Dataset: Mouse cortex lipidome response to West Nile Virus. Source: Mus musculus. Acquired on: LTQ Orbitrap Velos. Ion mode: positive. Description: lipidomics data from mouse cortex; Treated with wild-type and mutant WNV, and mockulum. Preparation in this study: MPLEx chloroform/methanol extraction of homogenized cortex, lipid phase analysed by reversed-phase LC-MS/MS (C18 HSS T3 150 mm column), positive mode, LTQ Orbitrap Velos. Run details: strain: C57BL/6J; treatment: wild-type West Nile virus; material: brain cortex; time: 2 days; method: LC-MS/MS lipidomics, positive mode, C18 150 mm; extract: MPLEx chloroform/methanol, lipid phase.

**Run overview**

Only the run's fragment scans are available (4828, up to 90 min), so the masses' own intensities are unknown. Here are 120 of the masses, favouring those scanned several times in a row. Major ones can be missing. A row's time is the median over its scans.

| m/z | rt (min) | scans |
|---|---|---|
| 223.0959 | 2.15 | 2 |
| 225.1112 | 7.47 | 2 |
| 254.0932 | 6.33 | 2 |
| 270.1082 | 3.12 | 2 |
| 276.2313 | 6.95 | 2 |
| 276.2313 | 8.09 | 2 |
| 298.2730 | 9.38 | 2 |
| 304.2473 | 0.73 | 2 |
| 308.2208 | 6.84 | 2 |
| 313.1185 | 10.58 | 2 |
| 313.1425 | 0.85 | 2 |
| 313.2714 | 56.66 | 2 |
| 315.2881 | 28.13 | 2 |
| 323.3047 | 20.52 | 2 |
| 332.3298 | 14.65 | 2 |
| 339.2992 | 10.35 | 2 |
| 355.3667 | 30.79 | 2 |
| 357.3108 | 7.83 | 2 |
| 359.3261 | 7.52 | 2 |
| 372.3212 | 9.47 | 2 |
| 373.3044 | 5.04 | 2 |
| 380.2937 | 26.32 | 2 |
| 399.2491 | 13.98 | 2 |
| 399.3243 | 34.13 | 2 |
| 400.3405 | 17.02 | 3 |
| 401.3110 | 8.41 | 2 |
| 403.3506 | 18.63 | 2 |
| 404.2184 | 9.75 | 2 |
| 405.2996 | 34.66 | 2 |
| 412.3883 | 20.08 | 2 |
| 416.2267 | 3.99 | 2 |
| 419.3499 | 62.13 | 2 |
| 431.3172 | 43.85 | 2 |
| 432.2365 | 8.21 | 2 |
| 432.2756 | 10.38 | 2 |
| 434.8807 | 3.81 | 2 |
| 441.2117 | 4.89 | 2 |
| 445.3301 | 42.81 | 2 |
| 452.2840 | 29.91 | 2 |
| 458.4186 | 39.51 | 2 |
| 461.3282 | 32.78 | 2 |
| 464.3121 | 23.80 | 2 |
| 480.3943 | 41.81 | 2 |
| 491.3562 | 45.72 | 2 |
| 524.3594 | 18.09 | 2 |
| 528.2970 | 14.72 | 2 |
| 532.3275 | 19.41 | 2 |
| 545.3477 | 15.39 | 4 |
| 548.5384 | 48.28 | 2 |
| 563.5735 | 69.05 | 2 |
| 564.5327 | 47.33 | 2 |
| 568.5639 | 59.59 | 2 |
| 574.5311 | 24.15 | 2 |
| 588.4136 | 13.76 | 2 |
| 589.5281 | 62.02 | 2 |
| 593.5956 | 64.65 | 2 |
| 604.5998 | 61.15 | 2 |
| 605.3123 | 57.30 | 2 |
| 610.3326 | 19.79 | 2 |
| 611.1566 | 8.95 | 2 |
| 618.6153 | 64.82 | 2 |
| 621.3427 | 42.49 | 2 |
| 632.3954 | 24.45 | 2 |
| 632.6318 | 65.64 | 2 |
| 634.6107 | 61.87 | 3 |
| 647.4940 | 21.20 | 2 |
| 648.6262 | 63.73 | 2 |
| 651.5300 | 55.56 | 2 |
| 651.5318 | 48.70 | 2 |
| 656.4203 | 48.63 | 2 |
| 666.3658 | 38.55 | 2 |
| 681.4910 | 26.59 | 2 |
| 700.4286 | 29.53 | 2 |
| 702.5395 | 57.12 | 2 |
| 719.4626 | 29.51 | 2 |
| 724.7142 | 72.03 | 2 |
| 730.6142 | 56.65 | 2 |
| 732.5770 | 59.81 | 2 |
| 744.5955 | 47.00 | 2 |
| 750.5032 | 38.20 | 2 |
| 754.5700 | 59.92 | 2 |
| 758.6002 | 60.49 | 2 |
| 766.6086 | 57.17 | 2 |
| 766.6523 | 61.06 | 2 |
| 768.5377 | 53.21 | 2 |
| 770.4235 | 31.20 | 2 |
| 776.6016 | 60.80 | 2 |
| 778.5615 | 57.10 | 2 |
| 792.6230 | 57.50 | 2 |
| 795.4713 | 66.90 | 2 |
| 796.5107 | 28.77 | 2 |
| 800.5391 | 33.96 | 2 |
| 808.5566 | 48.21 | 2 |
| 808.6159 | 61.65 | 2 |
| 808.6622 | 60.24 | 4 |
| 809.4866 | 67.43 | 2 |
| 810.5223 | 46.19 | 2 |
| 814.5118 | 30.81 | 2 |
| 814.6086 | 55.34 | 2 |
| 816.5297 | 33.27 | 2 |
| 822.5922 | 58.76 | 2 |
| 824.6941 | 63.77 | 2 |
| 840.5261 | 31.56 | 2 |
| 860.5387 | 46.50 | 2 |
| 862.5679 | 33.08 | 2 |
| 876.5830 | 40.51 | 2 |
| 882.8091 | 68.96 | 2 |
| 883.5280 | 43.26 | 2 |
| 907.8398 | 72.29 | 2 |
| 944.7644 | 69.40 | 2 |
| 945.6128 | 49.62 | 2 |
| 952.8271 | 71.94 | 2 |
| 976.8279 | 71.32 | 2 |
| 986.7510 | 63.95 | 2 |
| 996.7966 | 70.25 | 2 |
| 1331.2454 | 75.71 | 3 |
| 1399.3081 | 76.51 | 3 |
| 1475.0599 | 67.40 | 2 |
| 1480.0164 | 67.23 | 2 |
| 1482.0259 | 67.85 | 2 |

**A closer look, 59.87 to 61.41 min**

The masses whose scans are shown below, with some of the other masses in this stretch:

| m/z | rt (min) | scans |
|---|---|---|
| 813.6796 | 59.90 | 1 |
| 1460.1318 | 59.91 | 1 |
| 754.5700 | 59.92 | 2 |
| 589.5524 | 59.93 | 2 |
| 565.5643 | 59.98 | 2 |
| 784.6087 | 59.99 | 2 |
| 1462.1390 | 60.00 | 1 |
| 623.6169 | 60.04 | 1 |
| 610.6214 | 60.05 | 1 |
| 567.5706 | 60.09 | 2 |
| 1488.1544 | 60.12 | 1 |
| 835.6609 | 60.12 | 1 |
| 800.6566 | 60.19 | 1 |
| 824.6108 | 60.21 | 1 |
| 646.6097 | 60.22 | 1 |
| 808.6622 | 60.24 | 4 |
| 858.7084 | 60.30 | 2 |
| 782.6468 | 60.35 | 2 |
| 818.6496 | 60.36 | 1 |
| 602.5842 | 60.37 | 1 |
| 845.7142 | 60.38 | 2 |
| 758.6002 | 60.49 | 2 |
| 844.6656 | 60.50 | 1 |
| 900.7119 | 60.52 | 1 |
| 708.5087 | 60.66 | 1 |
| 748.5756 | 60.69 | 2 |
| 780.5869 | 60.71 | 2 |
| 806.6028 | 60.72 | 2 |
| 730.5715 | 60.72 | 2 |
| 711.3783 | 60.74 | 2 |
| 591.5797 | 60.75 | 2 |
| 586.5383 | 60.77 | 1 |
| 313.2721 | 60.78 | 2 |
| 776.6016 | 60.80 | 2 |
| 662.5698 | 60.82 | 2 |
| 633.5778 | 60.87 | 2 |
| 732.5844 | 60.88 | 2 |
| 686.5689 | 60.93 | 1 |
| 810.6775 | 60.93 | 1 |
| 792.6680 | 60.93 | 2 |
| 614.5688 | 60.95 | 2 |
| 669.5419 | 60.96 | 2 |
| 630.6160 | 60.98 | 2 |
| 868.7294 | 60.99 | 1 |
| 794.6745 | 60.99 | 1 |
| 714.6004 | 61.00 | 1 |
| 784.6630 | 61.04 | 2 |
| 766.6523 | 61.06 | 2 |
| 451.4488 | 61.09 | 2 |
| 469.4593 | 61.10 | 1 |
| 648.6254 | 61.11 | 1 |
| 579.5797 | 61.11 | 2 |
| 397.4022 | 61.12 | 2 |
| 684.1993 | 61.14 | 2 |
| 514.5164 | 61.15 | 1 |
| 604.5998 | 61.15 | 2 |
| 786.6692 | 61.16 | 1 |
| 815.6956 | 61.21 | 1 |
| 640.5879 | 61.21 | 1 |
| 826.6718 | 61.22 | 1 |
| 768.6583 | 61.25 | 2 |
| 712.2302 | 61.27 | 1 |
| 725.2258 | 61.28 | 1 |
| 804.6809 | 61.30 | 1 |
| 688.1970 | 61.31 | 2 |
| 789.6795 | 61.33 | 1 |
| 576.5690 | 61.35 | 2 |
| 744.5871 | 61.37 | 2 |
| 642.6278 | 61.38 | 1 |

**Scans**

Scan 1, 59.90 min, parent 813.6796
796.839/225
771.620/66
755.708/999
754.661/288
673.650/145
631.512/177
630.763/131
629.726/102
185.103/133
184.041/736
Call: Best ion formula, uncertain: C47H94N2O6P+. A better scan would help confirm this.

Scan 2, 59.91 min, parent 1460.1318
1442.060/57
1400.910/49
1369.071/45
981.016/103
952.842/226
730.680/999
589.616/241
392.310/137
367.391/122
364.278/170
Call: Best ion formula, uncertain: C82H161N2O14P2+. Another ion of the same compound would help confirm this. Much of the strong signal is not assigned to this ion.

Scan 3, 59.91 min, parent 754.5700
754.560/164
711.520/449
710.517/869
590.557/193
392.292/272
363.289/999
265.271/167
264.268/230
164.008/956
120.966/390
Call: Lipid PE O-38:4 (C43H80NO7P, [M+H]+); chains and positions are not fixed.

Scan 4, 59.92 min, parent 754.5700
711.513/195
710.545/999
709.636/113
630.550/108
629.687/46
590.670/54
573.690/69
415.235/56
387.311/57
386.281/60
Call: Composition C43H81NO7P+; not identified further. Class: Glycerophospholipids. A better scan would help confirm this.
Peaks: 386.281: C21H41NO3P+; 710.545: C41H77NO6P+ (loss of C2H4O)

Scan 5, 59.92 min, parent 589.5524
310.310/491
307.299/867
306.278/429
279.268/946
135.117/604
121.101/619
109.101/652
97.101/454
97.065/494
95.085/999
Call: Likely formula C39H72O3 ([M+H]+, ion C39H73O3+).
Peaks: 95.085: C7H11+; 97.065: C6H9O+; 97.101: C7H13+; 109.101: C8H13+; 121.101: C9H13+; 135.117: C10H15+; 279.268: C19H35O+; 307.299: C21H39O+

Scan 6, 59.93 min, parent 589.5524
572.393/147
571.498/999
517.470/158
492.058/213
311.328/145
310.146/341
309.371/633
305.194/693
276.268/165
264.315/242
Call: Composition C39H73O3+; not identified further. A better scan would help confirm this.

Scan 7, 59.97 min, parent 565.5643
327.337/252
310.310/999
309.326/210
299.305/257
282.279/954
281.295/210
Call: Likely N-[2-(hexadecanoylamino)ethyl]octadecanamide, CCCCCCCCCCCCCCCCCC(=O)NCCNC(=O)CCCCCCCCCCCCCCC or a close isomer (C36H72N2O2, [M+H]+). Class: Fatty Acyls.
Peaks: 281.295: C18H37N2+; 282.279: C18H36NO+; 299.305: C18H39N2O+; 309.326: C20H41N2+; 310.310: C20H40NO+; 327.337: C20H43N2O+

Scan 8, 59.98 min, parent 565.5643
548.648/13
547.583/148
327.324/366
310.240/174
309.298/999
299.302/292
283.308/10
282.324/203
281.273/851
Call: Composition C36H73N2O2+; not identified further. A better scan would help confirm this. Much of the strong signal is not assigned to this ion.

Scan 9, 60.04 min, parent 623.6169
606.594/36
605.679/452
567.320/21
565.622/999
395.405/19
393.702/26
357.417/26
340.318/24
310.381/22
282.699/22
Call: Likely inorganic or metal-containing ion.

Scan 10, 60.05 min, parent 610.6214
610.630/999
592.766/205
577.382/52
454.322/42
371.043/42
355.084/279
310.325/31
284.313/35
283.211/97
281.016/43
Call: Likely siloxane background ion. A better scan would help confirm this.

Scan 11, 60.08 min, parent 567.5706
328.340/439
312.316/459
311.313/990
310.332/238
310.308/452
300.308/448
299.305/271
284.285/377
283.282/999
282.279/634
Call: Composition C36H73N2O2+; not identified further. The selected precursor is its M+2 isotope peak.

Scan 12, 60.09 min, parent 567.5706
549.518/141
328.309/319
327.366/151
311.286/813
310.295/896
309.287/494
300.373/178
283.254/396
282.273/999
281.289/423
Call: Best ion formula, uncertain: C36H73N2O2+. The selected precursor is its M+2 isotope peak.

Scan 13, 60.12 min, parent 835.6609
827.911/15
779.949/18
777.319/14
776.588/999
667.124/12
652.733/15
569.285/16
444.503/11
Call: Likely formula C47H93N2O6P ([M+Na]+, ion C47H93N2NaO6P+). Class: Sphingolipids.
Peaks: 776.588: C44H84NNaO6P+ (loss of C3H9N)

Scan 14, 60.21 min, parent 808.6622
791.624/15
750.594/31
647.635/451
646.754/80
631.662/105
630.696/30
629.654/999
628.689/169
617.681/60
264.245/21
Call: Composition C48H90NO8+; not identified further. A better scan would help confirm this.

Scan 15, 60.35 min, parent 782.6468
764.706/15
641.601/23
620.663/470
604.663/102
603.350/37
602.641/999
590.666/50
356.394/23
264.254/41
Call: Composition C46H88NO8+; not identified further. A better scan would help confirm this.

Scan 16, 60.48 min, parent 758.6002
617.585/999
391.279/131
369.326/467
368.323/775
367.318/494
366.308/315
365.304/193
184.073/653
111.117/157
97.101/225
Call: Precursor ion composition C43H85NO7P+; no structure assigned.
Peaks: 97.101: C7H13+; 111.117: C8H15+; 184.073: C5H15NO4P+; 365.304: C23H41O3+; 367.318: C23H43O3+; 617.585: C41H77O3+

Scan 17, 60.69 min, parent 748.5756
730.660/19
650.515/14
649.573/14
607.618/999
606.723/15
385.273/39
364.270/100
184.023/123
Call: Tentative formulas, best first: C41H84NO6P2+ 0.10.

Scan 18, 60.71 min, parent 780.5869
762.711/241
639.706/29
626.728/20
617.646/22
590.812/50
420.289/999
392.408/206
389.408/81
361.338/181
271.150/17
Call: Composition C45H83NO7P+; not identified further. Class: Glycerophospholipids. A better scan would help confirm this.
Peaks: 420.289: C28H38NO2+

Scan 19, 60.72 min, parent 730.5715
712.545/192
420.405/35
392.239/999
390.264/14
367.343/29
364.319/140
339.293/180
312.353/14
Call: Composition C41H81NO7P+; not identified further. A better scan would help confirm this.

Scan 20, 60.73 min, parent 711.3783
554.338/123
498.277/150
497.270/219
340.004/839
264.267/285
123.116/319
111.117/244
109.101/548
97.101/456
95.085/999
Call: Fragments with one fitting formula: 123.116 C9H15+, 111.117 C8H15+, 109.101 C8H13+, 97.101 C7H13+, 95.085 C7H11+.

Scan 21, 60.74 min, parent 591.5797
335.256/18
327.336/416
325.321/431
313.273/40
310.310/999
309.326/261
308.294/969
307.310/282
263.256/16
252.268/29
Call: [M+H]+ of C38H74N2O2; a weak lead is N-[2-[[(Z)-octadec-9-enoyl]amino]ethyl]octadecanamide, CCCCCCCCC=CCCCCCCCC(=O)NCCNC(=O)CCCCCCCCCCCCCCCCC or something close to it. Class: Fatty Acyls.
Peaks: 307.310: C20H39N2+; 308.294: C20H38NO+; 309.326: C20H41N2+; 310.310: C20H40NO+; 325.321: C20H41N2O+; 327.336: C20H43N2O+

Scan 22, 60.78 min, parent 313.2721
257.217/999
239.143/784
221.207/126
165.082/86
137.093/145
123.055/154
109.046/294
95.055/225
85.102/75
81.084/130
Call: Composition C19H37O3+; not identified further. A better scan would help confirm this. Much of the strong signal is not assigned to this ion.

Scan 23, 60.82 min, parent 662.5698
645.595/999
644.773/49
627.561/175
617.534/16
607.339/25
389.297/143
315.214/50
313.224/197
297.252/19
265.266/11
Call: Best ion formula, uncertain: C41H76NO5+. Much of the strong signal is not assigned to this ion.

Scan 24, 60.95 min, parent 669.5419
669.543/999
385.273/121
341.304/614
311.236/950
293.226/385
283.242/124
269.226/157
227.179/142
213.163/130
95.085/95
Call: [M+H]+ of DG 18:0_22:6, C43H72O5; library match, given at the level the spectrum supports. Belongs to diacylglycerol.
Peaks: 95.085: C7H11+; 213.163: C16H21+; 227.179: C17H23+; 269.226: C20H29+; 283.242: C21H31+; 293.226: C22H29+; 311.236: C22H31O+; 341.304: C21H41O3+; 385.273: C25H37O3+; 669.543: C43H73O5+ (precursor)

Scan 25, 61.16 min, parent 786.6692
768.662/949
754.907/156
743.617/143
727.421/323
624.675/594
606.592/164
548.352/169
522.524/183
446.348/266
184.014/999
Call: Best ion formula, uncertain: C46H90NO8+. The selected precursor is its M+2 isotope peak.

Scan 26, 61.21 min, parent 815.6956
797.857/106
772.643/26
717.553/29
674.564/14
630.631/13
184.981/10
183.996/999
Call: Best ion formula, uncertain: C47H96N2O6P+.

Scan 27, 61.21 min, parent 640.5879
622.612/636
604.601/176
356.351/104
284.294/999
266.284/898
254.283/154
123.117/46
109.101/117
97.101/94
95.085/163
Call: Composition C39H78NO5+; not identified further. Class: Glycerolipids.
Peaks: 95.085: C7H11+; 97.101: C7H13+; 109.101: C8H13+; 123.117: C9H15+; 254.283: C17H36N+; 266.284: C18H36N+; 284.294: C18H38NO+; 356.351: C22H46NO2+

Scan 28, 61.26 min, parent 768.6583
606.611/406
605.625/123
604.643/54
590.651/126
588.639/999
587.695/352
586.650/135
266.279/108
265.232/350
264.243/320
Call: Best ion formula, uncertain: C46H88NO7+. The selected precursor is its M+2 isotope peak.

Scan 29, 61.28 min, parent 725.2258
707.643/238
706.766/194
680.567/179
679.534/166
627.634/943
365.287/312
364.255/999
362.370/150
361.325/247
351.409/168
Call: Best ion formula, uncertain: C33H41O18+. A better scan would help confirm this. Much of the strong signal is not assigned to this ion.

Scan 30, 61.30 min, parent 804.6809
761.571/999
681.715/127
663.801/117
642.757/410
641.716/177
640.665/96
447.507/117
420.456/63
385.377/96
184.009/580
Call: Best ion formula, uncertain: C46H95NO7P+. A better scan would help confirm this. Much of the strong signal is not assigned to this ion.

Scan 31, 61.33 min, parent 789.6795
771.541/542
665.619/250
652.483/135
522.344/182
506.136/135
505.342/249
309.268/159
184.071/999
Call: Best ion formula, uncertain: C45H94N2O6P+.

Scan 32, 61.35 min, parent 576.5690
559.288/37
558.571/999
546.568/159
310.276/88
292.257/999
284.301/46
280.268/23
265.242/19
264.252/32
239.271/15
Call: Best ion formula, uncertain: C38H74NO2+. Another ion of the same compound would help confirm this. Much of the strong signal is not assigned to this ion.

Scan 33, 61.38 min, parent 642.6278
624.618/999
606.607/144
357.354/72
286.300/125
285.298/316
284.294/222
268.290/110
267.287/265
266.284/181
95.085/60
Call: Best ion formula, uncertain: C40H82NO4+. The selected precursor is its M+2 isotope peak.

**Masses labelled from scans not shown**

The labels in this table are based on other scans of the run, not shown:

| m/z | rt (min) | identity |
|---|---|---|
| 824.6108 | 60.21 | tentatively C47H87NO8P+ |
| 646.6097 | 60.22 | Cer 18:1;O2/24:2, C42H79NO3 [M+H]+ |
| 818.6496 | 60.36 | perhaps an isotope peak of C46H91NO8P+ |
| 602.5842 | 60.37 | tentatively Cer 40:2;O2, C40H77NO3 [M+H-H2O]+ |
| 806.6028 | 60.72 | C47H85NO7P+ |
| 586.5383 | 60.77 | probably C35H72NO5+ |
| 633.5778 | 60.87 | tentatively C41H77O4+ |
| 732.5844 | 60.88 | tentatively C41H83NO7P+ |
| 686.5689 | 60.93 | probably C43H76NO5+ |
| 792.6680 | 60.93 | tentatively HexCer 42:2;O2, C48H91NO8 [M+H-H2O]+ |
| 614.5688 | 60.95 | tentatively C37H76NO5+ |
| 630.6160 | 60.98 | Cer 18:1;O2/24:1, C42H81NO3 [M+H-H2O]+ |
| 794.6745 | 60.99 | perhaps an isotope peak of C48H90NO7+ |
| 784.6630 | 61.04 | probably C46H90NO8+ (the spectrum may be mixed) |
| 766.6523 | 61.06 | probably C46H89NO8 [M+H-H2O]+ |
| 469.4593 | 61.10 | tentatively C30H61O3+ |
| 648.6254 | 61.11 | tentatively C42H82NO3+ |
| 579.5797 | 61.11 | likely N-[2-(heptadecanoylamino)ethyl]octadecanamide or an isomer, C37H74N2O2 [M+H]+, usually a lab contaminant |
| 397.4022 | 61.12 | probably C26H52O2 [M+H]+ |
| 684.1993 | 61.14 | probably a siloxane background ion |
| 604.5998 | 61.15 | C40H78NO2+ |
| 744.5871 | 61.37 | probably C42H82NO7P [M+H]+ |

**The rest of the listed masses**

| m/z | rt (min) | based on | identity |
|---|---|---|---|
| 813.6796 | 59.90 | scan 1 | tentatively C47H94N2O6P+ |
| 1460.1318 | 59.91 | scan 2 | tentatively C82H161N2O14P2+ (the spectrum may be mixed) |
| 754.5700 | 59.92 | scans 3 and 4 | likely PE O-38:4, C43H80NO7P [M+H]+ |
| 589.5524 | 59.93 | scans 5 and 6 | probably C39H72O3 [M+H]+ |
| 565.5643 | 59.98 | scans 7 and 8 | likely N-[2-(hexadecanoylamino)ethyl]octadecanamide or an isomer, C36H72N2O2 [M+H]+, usually a lab contaminant |
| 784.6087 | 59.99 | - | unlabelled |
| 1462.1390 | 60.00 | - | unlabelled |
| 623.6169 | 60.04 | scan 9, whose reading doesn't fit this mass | unlabelled |
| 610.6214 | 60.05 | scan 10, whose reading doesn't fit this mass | unlabelled |
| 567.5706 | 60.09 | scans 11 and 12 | perhaps an isotope peak of C36H73N2O2+ |
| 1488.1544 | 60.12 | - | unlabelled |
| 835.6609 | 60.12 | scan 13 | probably C47H93N2O6P [M+Na]+ |
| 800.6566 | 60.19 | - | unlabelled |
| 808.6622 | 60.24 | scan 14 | probably C48H90NO8+ |
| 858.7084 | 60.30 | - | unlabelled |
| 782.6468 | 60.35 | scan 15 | probably C46H88NO8+ |
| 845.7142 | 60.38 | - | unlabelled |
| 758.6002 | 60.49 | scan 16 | C43H85NO7P+ |
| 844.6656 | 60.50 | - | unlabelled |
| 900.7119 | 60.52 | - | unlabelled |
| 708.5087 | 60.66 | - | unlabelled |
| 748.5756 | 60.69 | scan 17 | unlabelled |
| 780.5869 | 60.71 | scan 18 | probably C45H83NO7P+ |
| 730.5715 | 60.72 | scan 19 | probably C41H81NO7P+ |
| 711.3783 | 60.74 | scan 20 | unlabelled |
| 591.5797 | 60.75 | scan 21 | tentatively N-[2-[[(Z)-octadec-9-enoyl]amino]ethyl]octadecanamide or an isomer, C38H74N2O2 [M+H]+, usually a lab contaminant |
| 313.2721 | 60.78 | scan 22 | probably C19H37O3+ (the spectrum may be mixed) |
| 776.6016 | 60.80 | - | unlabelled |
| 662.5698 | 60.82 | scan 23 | tentatively C41H76NO5+ (the spectrum may be mixed) |
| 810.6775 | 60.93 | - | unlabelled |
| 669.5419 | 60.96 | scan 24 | putatively DG 18:0_22:6, C43H72O5 [M+H]+ |
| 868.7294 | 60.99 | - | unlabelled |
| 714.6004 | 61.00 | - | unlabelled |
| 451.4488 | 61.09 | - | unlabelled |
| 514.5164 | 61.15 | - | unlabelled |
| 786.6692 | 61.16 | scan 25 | perhaps an isotope peak of C46H90NO8+ |
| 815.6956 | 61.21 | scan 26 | tentatively C47H96N2O6P+ |
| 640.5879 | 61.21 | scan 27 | C39H78NO5+ |
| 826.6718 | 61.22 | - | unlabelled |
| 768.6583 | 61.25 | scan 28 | perhaps an isotope peak of C46H88NO7+ |
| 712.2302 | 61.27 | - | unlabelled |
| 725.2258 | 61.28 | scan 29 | tentatively C33H41O18+ (the spectrum may be mixed) |
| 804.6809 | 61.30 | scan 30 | tentatively C46H95NO7P+ (the spectrum may be mixed) |
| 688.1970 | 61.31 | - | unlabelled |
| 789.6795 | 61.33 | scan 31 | tentatively C45H94N2O6P+ |
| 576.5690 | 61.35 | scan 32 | tentatively C38H74NO2+ (the spectrum may be mixed) |
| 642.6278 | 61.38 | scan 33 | perhaps an isotope peak of C40H82NO4+ |